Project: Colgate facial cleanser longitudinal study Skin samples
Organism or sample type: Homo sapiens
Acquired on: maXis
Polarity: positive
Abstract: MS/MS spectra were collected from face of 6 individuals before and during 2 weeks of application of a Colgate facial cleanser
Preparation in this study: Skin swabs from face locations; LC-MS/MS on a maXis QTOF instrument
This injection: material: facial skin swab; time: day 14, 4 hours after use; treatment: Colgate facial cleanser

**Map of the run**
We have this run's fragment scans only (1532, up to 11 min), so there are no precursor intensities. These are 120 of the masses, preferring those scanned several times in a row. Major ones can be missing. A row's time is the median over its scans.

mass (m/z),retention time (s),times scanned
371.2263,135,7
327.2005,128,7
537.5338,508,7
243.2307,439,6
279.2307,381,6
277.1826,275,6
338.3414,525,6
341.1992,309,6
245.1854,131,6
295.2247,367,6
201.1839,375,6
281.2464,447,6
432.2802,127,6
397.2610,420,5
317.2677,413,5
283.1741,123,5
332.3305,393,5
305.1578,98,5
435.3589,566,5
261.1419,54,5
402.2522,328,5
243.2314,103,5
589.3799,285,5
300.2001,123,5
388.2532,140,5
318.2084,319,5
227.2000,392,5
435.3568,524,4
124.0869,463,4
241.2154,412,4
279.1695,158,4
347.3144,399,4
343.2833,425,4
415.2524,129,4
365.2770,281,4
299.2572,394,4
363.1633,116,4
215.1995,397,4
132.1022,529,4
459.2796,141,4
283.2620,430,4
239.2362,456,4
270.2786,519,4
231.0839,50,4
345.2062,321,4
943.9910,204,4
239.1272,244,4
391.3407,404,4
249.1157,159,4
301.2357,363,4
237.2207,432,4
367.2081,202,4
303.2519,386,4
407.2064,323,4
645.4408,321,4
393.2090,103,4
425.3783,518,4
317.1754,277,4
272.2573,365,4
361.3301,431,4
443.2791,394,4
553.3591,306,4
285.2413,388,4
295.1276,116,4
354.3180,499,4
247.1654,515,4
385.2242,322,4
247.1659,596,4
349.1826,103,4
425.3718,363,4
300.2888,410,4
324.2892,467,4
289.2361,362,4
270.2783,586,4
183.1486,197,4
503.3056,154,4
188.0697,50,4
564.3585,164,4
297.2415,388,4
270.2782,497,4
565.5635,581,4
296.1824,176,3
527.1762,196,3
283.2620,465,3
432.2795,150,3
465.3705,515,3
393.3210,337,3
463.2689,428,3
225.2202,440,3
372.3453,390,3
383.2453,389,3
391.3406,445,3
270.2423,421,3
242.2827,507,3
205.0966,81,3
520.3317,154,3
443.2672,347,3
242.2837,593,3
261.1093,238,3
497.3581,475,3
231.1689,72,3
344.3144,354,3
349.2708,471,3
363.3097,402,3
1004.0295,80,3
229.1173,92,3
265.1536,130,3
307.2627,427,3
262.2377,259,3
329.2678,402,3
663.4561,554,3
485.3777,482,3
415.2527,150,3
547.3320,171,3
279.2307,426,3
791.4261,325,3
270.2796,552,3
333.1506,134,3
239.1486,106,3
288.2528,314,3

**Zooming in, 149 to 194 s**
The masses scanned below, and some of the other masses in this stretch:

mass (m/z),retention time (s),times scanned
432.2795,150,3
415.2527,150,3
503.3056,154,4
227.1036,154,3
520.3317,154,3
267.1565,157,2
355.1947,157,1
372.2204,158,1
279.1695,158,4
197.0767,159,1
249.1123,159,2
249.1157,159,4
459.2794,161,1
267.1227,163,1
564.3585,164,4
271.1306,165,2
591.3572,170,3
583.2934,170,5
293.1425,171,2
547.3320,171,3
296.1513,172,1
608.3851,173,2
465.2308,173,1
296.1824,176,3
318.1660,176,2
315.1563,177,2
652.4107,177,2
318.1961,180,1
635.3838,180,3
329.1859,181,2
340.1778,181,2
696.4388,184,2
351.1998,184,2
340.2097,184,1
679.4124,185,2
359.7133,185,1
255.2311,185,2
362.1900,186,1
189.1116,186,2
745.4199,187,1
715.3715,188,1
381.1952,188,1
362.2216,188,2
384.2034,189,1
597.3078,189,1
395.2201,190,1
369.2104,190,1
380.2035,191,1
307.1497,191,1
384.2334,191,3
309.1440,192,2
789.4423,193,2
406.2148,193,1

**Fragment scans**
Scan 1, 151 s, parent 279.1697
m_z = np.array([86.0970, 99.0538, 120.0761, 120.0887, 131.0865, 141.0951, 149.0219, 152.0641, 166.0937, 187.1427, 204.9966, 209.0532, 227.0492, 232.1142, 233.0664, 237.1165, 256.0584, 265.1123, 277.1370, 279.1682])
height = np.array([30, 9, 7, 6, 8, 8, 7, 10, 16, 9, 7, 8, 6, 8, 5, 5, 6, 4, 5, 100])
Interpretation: C15H23N2O3+; most likely C15H22N2O3 as [M+H]+. No structure assigned.

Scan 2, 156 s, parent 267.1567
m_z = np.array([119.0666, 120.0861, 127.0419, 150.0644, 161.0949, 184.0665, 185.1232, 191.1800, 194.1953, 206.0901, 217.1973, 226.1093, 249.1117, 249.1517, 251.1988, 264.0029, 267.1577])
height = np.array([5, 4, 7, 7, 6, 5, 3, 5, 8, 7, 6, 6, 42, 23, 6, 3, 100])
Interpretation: Best ion formula, uncertain: C15H23O4+. This scan alone may not settle the call.

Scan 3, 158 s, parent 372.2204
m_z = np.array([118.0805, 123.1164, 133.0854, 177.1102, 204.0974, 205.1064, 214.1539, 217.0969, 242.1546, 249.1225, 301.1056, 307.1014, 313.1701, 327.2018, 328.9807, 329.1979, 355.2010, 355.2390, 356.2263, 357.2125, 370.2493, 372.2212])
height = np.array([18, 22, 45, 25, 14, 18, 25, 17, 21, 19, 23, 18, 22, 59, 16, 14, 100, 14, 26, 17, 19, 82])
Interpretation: The ion is C15H34NO9+. This scan alone may not settle the call. Some main peaks are unassigned, so the spectrum may be mixed.

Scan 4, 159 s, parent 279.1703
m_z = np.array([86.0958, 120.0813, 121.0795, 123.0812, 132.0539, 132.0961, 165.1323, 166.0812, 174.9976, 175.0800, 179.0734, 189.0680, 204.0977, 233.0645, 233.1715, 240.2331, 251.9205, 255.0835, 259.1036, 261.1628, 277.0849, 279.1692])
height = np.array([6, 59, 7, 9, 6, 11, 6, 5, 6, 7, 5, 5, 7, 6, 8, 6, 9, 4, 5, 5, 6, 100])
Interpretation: C15H23N2O3+; most likely C15H22N2O3 as [M+H]+. No structure assigned. Likely class: Carboxylic acids and derivatives.
Peak assignments: m/z 86.0958 C5H12N+ (loss of C10H11NO3) | m/z 120.0813 C8H10N+ (loss of C7H13NO3) | m/z 123.0812 C8H11O+ (loss of C7H12N2O2) | m/z 279.1692 C15H23N2O3+ (precursor)

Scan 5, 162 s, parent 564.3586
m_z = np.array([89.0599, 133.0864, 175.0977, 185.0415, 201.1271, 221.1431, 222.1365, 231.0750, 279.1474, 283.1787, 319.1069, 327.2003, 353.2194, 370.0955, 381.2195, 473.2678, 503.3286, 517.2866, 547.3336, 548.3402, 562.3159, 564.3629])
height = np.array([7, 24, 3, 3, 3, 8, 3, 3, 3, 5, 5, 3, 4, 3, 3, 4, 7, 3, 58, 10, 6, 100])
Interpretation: dodecaethylene glycol, OCCOCCOCCOCCOCCOCCOCCOCCOCCOCCOCCOCCO; C24H50O13, [M+NH4]+. No standard was run. Likely class: Organooxygen compounds. This scan alone may not settle the call.
Candidates for C24H50O13 [M+NH4]+, with the chance of each: dodecaethylene glycol, OCCOCCOCCOCCOCCOCCOCCOCCOCCOCCOCCOCCO 0.91 | none of these 0.09
Peak assignments: m/z 89.0599 C4H9O2+ (*CCOCCO) | m/z 133.0864 C6H13O3+ (*CCOCCOCCO) | m/z 175.0977 C8H15O4+ | m/z 201.1271 C14H17O+ | m/z 327.2003 C14H31O8+ (*OCCOCCOCCOCCOCCOCCOCCO) | m/z 547.3336 C24H51O13+ (loss of NH3) | m/z 564.3629 C24H54NO13+ (precursor)

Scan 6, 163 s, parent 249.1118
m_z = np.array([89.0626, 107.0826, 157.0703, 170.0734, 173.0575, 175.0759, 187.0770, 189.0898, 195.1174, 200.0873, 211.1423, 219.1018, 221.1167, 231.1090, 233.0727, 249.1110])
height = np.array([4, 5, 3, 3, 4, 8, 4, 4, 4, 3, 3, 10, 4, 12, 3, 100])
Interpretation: Best ion formula, uncertain: C14H17O4+.

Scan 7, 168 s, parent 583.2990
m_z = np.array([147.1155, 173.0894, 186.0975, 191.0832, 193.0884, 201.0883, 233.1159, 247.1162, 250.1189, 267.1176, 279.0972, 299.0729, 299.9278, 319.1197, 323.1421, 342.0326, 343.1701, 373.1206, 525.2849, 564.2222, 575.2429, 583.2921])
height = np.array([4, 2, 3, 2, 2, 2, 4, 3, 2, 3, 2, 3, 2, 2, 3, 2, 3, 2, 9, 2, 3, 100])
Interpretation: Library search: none. Ranked ion formulas (unconfirmed): C30H44N2NaO8+ 0.08.

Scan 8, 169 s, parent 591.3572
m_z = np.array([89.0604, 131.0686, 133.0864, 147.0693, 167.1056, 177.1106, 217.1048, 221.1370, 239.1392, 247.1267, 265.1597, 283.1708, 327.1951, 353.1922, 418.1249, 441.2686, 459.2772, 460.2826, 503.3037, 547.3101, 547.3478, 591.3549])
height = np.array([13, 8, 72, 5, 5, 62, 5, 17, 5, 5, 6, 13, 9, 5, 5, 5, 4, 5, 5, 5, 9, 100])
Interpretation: [M+H]+ of C26H54O14, probably HO-PEG13-OH, OCCOCCOCCOCCOCCOCCOCCOCCOCCOCCOCCOCCOCCO. Likely class: Organooxygen compounds.
Candidates for C26H54O14 [M+H]+, with the chance of each: HO-PEG13-OH, OCCOCCOCCOCCOCCOCCOCCOCCOCCOCCOCCOCCOCCO 0.83 | none of these 0.17
Peak assignments: m/z 89.0604 C4H9O2+ (*CCOCCO) | m/z 133.0864 C6H13O3+ (*CCOCCOCCO) | m/z 167.1056 C10H15O2+ | m/z 177.1106 C8H17O4+ (*CCOCCOCCOCCO) | m/z 221.1370 C10H21O5+ (*CCOCCOCCOCCOCCO) | m/z 265.1597 C19H21O+ | m/z 283.1708 C19H23O2+ | m/z 441.2686 C20H41O10+ (*CCOCCOCCOCCOCCOCCOCCOCCOCCOCCO) | m/z 459.2772 C20H43O11+ (*OCCOCCOCCOCCOCCOCCOCCOCCOCCOCCO) | m/z 503.3037 C22H47O12+ (*OCCOCCOCCOCCOCCOCCOCCOCCOCCOCCOCCO) | m/z 591.3549 C26H55O14+ (precursor)

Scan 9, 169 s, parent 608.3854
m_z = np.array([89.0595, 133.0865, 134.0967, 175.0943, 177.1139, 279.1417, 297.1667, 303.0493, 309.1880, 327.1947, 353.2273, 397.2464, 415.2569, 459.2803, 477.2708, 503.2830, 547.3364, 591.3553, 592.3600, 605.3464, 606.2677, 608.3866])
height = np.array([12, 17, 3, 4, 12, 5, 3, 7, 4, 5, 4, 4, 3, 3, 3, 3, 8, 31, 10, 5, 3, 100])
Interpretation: Comes out with scan 8, and the two masses fit one molecule, C26H54O14, as [M+H]+ there and [M+NH4]+ here. That would make the ion C26H58NO14+.
Peak assignments: m/z 89.0595 C4H9O2+ | m/z 133.0865 C6H13O3+ | m/z 279.1417 C12H23O7+ | m/z 309.1880 C14H29O7+ | m/z 327.1947 C21H27O3+ | m/z 459.2803 C20H43O11+ (loss of C6H15NO3) | m/z 477.2708 C23H41O10+ | m/z 547.3364 C24H51O13+ (loss of C2H7NO) | m/z 591.3553 C26H55O14+ (loss of NH3) | m/z 608.3866 C26H58NO14+ (precursor)

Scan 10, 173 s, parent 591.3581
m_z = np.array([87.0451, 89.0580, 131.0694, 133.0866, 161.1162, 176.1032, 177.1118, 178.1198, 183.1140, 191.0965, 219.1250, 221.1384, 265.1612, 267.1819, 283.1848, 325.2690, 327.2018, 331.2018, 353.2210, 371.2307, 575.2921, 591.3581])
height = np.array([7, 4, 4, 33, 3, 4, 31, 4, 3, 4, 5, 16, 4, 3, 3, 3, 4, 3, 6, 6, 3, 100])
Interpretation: [M+H]+ of C26H54O14, probably HO-PEG13-OH, OCCOCCOCCOCCOCCOCCOCCOCCOCCOCCOCCOCCOCCO. Likely class: Organooxygen compounds.
Candidates for C26H54O14 [M+H]+, with the chance of each: HO-PEG13-OH, OCCOCCOCCOCCOCCOCCOCCOCCOCCOCCOCCOCCOCCO 0.75 | none of these 0.25
Peak assignments: m/z 87.0451 C4H7O2+ | m/z 131.0694 C6H11O3+ | m/z 133.0866 C6H13O3+ (*CCOCCOCCO) | m/z 161.1162 C8H17O3+ | m/z 177.1118 C8H17O4+ (*CCOCCOCCOCCO) | m/z 221.1384 C10H21O5+ (*CCOCCOCCOCCOCCO) | m/z 267.1819 C12H27O6+ (*CCOCCOCCOCCOCCOCCO) | m/z 327.2018 C14H31O8+ (*OCCOCCOCCOCCOCCOCCOCCO) | m/z 591.3581 C26H55O14+ (precursor)

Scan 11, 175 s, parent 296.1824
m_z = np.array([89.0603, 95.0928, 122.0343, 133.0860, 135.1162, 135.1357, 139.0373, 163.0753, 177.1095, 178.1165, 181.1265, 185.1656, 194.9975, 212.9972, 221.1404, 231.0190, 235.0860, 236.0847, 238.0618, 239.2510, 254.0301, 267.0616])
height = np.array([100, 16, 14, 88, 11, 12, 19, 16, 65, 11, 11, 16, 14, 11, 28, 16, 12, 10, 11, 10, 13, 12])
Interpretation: Best ion formula, uncertain: C16H26NO4+. This scan alone may not settle the call.

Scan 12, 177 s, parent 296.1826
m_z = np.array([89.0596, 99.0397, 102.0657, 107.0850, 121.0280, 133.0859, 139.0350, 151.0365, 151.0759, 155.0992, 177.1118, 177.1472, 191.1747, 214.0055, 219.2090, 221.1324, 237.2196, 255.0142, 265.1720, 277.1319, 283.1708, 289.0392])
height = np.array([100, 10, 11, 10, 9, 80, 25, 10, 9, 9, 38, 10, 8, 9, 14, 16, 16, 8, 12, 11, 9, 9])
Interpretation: Best ion formula, uncertain: C16H26NO4+. This scan alone may not settle the call.
Peak assignments: m/z 107.0850 C8H11+ (loss of C8H15NO4) | m/z 121.0280 C7H5O2+ (loss of C9H21NO2) | m/z 151.0759 C9H11O2+ (loss of C7H15NO2) | m/z 177.1472 C9H21O3+ (loss of C7H5NO)

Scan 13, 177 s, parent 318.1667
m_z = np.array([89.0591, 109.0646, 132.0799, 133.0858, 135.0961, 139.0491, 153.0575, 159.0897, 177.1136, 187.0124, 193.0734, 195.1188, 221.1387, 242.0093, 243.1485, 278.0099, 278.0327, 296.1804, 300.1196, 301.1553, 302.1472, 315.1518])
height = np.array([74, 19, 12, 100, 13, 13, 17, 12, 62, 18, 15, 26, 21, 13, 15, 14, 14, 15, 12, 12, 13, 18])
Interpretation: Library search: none. No formula scored well. Low-mass fragments fit 89.0591 C4H9O2+. Possible markers: 89.0591 (polyethylene glycol unit).

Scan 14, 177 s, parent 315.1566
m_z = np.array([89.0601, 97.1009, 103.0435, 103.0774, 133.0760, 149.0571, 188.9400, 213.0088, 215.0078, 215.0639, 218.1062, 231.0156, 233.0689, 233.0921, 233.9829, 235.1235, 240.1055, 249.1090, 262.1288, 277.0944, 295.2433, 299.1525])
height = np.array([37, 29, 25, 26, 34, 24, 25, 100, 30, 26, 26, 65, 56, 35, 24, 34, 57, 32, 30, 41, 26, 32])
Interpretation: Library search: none. No formula scored well. Low-mass fragments fit 97.1009 C7H13+, 89.0601 C4H9O2+. Possible markers: 89.0601 (polyethylene glycol unit).

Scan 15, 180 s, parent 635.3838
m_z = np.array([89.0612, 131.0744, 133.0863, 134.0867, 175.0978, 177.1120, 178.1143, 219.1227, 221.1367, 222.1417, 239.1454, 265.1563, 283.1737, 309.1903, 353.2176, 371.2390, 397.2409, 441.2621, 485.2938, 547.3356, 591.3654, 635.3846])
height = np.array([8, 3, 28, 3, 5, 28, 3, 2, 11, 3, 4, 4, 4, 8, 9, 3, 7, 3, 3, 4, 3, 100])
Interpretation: Tentatively HO-PEG14-OH, OCCOCCOCCOCCOCCOCCOCCOCCOCCOCCOCCOCCOCCOCCO (C28H58O15, [M+H]+).
Candidates for C28H58O15 [M+H]+, with the chance of each: HO-PEG14-OH, OCCOCCOCCOCCOCCOCCOCCOCCOCCOCCOCCOCCOCCOCCO 0.64 | none of these 0.36
Peak assignments: m/z 133.0863 C6H13O3+ | m/z 175.0978 C8H15O4+ | m/z 177.1120 C8H17O4+ | m/z 219.1227 C10H19O5+ | m/z 221.1367 C10H21O5+ | m/z 265.1563 C19H21O+ | m/z 283.1737 C12H27O7+ | m/z 309.1903 C14H29O7+ | m/z 353.2176 C16H33O8+ | m/z 397.2409 C18H37O9+ | m/z 485.2938 C22H45O11+ (loss of C6H14O4) | m/z 547.3356 C24H51O13+ (loss of C4H8O2) | m/z 635.3846 C28H59O15+ (precursor)

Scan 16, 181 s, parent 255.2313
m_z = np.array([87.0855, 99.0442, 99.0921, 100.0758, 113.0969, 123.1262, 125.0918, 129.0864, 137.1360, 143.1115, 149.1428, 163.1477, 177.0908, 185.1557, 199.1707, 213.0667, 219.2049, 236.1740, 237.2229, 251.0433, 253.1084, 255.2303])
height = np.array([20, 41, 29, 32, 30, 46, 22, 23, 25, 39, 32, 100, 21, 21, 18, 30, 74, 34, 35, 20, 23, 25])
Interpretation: C16H31O2+; most likely C16H30O2 as [M+H]+. No structure assigned. Some main peaks are unassigned, so the spectrum may be mixed.

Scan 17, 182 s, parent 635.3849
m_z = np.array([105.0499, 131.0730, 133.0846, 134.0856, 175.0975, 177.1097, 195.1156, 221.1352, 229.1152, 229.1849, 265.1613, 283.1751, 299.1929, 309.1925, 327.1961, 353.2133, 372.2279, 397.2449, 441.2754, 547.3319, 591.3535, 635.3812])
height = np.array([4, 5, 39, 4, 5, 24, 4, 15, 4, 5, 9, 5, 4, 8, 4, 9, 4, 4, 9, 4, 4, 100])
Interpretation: Best ion formula, uncertain: C28H59O15+. This scan alone may not settle the call.

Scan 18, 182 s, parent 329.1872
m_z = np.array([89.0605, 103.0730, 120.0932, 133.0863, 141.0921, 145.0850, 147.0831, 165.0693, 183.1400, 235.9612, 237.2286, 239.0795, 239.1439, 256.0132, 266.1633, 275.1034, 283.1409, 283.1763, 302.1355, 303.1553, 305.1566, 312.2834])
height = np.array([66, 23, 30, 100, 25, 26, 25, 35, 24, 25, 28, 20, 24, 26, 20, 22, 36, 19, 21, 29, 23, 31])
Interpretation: Best ion formula, uncertain: C19H25N2O3+. This scan alone may not settle the call.

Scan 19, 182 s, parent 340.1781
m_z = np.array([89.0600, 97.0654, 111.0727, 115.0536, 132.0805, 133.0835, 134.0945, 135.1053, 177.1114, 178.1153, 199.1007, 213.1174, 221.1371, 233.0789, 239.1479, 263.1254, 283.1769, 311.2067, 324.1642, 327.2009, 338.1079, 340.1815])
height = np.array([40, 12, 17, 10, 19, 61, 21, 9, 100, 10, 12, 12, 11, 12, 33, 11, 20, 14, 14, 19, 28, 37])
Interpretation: Best ion formula, uncertain: C14H30NO6S+. This scan alone may not settle the call.
Peak assignments: m/z 89.0600 C4H9O2+ | m/z 97.0654 C6H9O+ | m/z 115.0536 C9H7+ | m/z 132.0805 C9H10N+ | m/z 177.1114 C8H17O4+ (loss of C6H13NO2S) | m/z 221.1371 C10H21O5+ (loss of C4H9NOS) | m/z 239.1479 C10H23O6+ (loss of C4H7NS) | m/z 340.1815 C14H30NO6S+ (precursor)

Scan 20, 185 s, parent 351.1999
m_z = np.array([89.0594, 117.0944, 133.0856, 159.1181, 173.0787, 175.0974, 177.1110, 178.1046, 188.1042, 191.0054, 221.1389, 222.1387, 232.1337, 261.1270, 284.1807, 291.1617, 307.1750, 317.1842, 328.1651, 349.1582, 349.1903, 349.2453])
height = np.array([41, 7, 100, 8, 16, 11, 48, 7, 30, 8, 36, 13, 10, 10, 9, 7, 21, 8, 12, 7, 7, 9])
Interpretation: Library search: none. No formula scored well. Low-mass fragments fit 89.0594 C4H9O2+. Possible markers: 89.0594 (polyethylene glycol unit).

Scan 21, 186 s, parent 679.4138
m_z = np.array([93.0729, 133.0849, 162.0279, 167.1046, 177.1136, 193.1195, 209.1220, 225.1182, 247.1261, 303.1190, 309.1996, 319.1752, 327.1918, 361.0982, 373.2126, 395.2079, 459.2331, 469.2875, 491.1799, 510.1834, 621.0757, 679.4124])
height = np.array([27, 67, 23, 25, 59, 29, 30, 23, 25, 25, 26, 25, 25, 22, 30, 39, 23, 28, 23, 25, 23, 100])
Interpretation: Best ion formula, uncertain: C30H63O16+. This scan alone may not settle the call. Some main peaks are unassigned, so the spectrum may be mixed.

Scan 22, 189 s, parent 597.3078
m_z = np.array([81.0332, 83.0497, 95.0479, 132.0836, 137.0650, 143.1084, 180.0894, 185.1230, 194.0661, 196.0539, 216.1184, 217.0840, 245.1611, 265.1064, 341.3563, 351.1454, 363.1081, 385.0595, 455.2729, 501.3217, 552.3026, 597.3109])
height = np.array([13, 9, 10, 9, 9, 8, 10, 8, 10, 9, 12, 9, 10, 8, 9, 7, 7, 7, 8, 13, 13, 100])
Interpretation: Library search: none. No formula scored well. Low-mass fragments fit 83.0497 C5H7O+.

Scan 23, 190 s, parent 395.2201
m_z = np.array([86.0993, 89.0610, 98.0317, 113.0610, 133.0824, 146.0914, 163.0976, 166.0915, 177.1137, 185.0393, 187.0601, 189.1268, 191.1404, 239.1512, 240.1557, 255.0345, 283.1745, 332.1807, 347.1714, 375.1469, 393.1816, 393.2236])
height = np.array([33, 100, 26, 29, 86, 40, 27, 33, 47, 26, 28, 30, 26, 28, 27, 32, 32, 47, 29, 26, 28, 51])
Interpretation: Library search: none. No formula scored well. Low-mass fragments fit 146.0914 C5H12N3O2+.

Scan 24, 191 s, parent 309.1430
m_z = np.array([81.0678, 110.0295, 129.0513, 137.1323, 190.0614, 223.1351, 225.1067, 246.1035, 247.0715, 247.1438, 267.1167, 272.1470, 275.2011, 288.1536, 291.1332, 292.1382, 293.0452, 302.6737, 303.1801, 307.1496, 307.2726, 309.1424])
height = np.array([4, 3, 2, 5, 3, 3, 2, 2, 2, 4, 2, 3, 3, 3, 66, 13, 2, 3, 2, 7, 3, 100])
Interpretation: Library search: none. No formula scored well. Neutral losses: H2O to 291.1332. Low-mass fragments fit 137.1323 C10H17+.

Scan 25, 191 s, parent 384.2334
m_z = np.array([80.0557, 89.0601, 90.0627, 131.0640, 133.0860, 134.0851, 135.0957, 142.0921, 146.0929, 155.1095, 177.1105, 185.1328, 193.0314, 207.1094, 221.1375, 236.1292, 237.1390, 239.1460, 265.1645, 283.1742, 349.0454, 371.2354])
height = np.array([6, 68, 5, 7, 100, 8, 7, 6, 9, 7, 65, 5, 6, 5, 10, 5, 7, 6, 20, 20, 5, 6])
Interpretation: Best ion formula, uncertain: C18H35NNaO6+. This ion alone may not settle the call.
Peak assignments: m/z 89.0601 C4H9O2+ | m/z 133.0860 C6H13O3+ | m/z 146.0929 C8H13NNa+ | m/z 177.1105 C8H17O4+ | m/z 185.1328 C14H17+ | m/z 221.1375 C10H21O5+ (loss of C8H14NNaO) | m/z 265.1645 C12H25O6+ (loss of C6H10NNa)

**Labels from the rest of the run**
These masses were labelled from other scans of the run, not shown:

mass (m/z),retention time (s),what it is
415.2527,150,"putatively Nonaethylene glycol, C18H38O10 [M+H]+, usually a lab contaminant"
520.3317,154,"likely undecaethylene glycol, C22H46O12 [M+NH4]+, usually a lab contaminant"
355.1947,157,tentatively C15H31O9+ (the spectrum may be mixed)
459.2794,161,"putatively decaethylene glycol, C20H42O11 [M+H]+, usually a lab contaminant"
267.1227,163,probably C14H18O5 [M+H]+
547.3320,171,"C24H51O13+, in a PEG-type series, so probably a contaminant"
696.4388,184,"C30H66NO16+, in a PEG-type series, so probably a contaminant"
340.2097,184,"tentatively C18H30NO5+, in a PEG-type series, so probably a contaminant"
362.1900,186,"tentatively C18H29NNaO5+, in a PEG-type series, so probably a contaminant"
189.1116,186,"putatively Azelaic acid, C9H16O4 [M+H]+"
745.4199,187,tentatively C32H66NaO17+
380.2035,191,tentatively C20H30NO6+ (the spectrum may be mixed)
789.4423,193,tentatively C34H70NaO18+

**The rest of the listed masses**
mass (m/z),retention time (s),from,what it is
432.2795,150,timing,"probably [M+NH4]+ of the molecule that gives 415.2527 (putatively Nonaethylene glycol), usually a lab contaminant"
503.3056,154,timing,"probably [M+H]+ of the molecule that gives 520.3317 (likely undecaethylene glycol), usually a lab contaminant"
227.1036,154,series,"probably a PEG-type polymer or detergent, in a series with steps of C2H4O"
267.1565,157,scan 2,tentatively C15H23O4+
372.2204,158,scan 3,probably C15H34NO9+ (the spectrum may be mixed)
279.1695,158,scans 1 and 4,probably C15H22N2O3 [M+H]+
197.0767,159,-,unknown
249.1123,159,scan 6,tentatively C14H17O4+
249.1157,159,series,"probably a PEG-type polymer or detergent, in a series with steps of C2H4O"
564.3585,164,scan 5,"likely dodecaethylene glycol, C24H50O13 [M+NH4]+, usually a lab contaminant"
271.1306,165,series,"probably a PEG-type polymer or detergent, in a series with steps of C2H4O"
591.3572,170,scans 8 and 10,"likely HO-PEG13-OH, C26H54O14 [M+H]+, usually a lab contaminant"
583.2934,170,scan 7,unknown
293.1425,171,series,"probably a PEG-type polymer or detergent, in a series with steps of C2H4O"
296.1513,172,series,"probably a PEG-type polymer or detergent, in a series with steps of C2H4O"
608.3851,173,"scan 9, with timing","probably [M+NH4]+ of the molecule that gives 591.3572 (likely HO-PEG13-OH), usually a lab contaminant"
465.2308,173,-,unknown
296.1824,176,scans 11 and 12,"tentatively C16H26NO4+, in a PEG-type series, so probably a contaminant"
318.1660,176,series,"probably a PEG-type polymer or detergent, in a series with steps of C2H4O"
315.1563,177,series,"probably a PEG-type polymer or detergent, in a series with steps of C2H4O"
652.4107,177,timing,"probably [M+NH4]+ of the molecule that gives 635.3838 (tentatively HO-PEG14-OH), usually a lab contaminant"
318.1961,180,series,"probably a PEG-type polymer or detergent, in a series with steps of C2H4O"
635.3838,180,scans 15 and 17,"tentatively HO-PEG14-OH, C28H58O15 [M+H]+, usually a lab contaminant"
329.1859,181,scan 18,tentatively C19H25N2O3+
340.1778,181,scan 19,"tentatively C14H30NO6S+, in a PEG-type series, so probably a contaminant"
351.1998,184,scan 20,unknown
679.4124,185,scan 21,"tentatively C30H63O16+ (the spectrum may be mixed), in a PEG-type series, so probably a contaminant"
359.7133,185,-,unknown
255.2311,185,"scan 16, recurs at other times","probably C16H30O2 [M+H]+ (the spectrum may be mixed) (perhaps background, or a peak's tail)"
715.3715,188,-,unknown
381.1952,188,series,"probably a PEG-type polymer or detergent, in a series with steps of C2H4O"
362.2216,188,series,"probably a PEG-type polymer or detergent, in a series with steps of C2H4O"
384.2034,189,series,"probably a PEG-type polymer or detergent, in a series with steps of C2H4O"
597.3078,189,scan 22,unknown
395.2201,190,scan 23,unknown
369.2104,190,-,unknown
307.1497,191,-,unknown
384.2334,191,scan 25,"tentatively C18H35NNaO6+, in a PEG-type series, so probably a contaminant"
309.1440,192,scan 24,unknown
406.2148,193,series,"probably a PEG-type polymer or detergent, in a series with steps of C2H4O"

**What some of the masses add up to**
- At 150 s, 2 masses probably come from one molecule, putatively Nonaethylene glycol (C18H38O10), usually a lab contaminant: 415.2527 [M+H]+ and 432.2795 [M+NH4]+.
- At 154 s, 2 masses probably come from one molecule, likely undecaethylene glycol (C22H46O12), usually a lab contaminant: 520.3317 [M+NH4]+ and 503.3056 [M+H]+.
- At 170 s, 2 masses probably come from one molecule, likely HO-PEG13-OH (C26H54O14), usually a lab contaminant: 591.3572 [M+H]+ and 608.3851 [M+NH4]+.
- At 180 s, 2 masses probably come from one molecule, tentatively HO-PEG14-OH (C28H58O15), usually a lab contaminant: 635.3838 [M+H]+ and 652.4107 [M+NH4]+.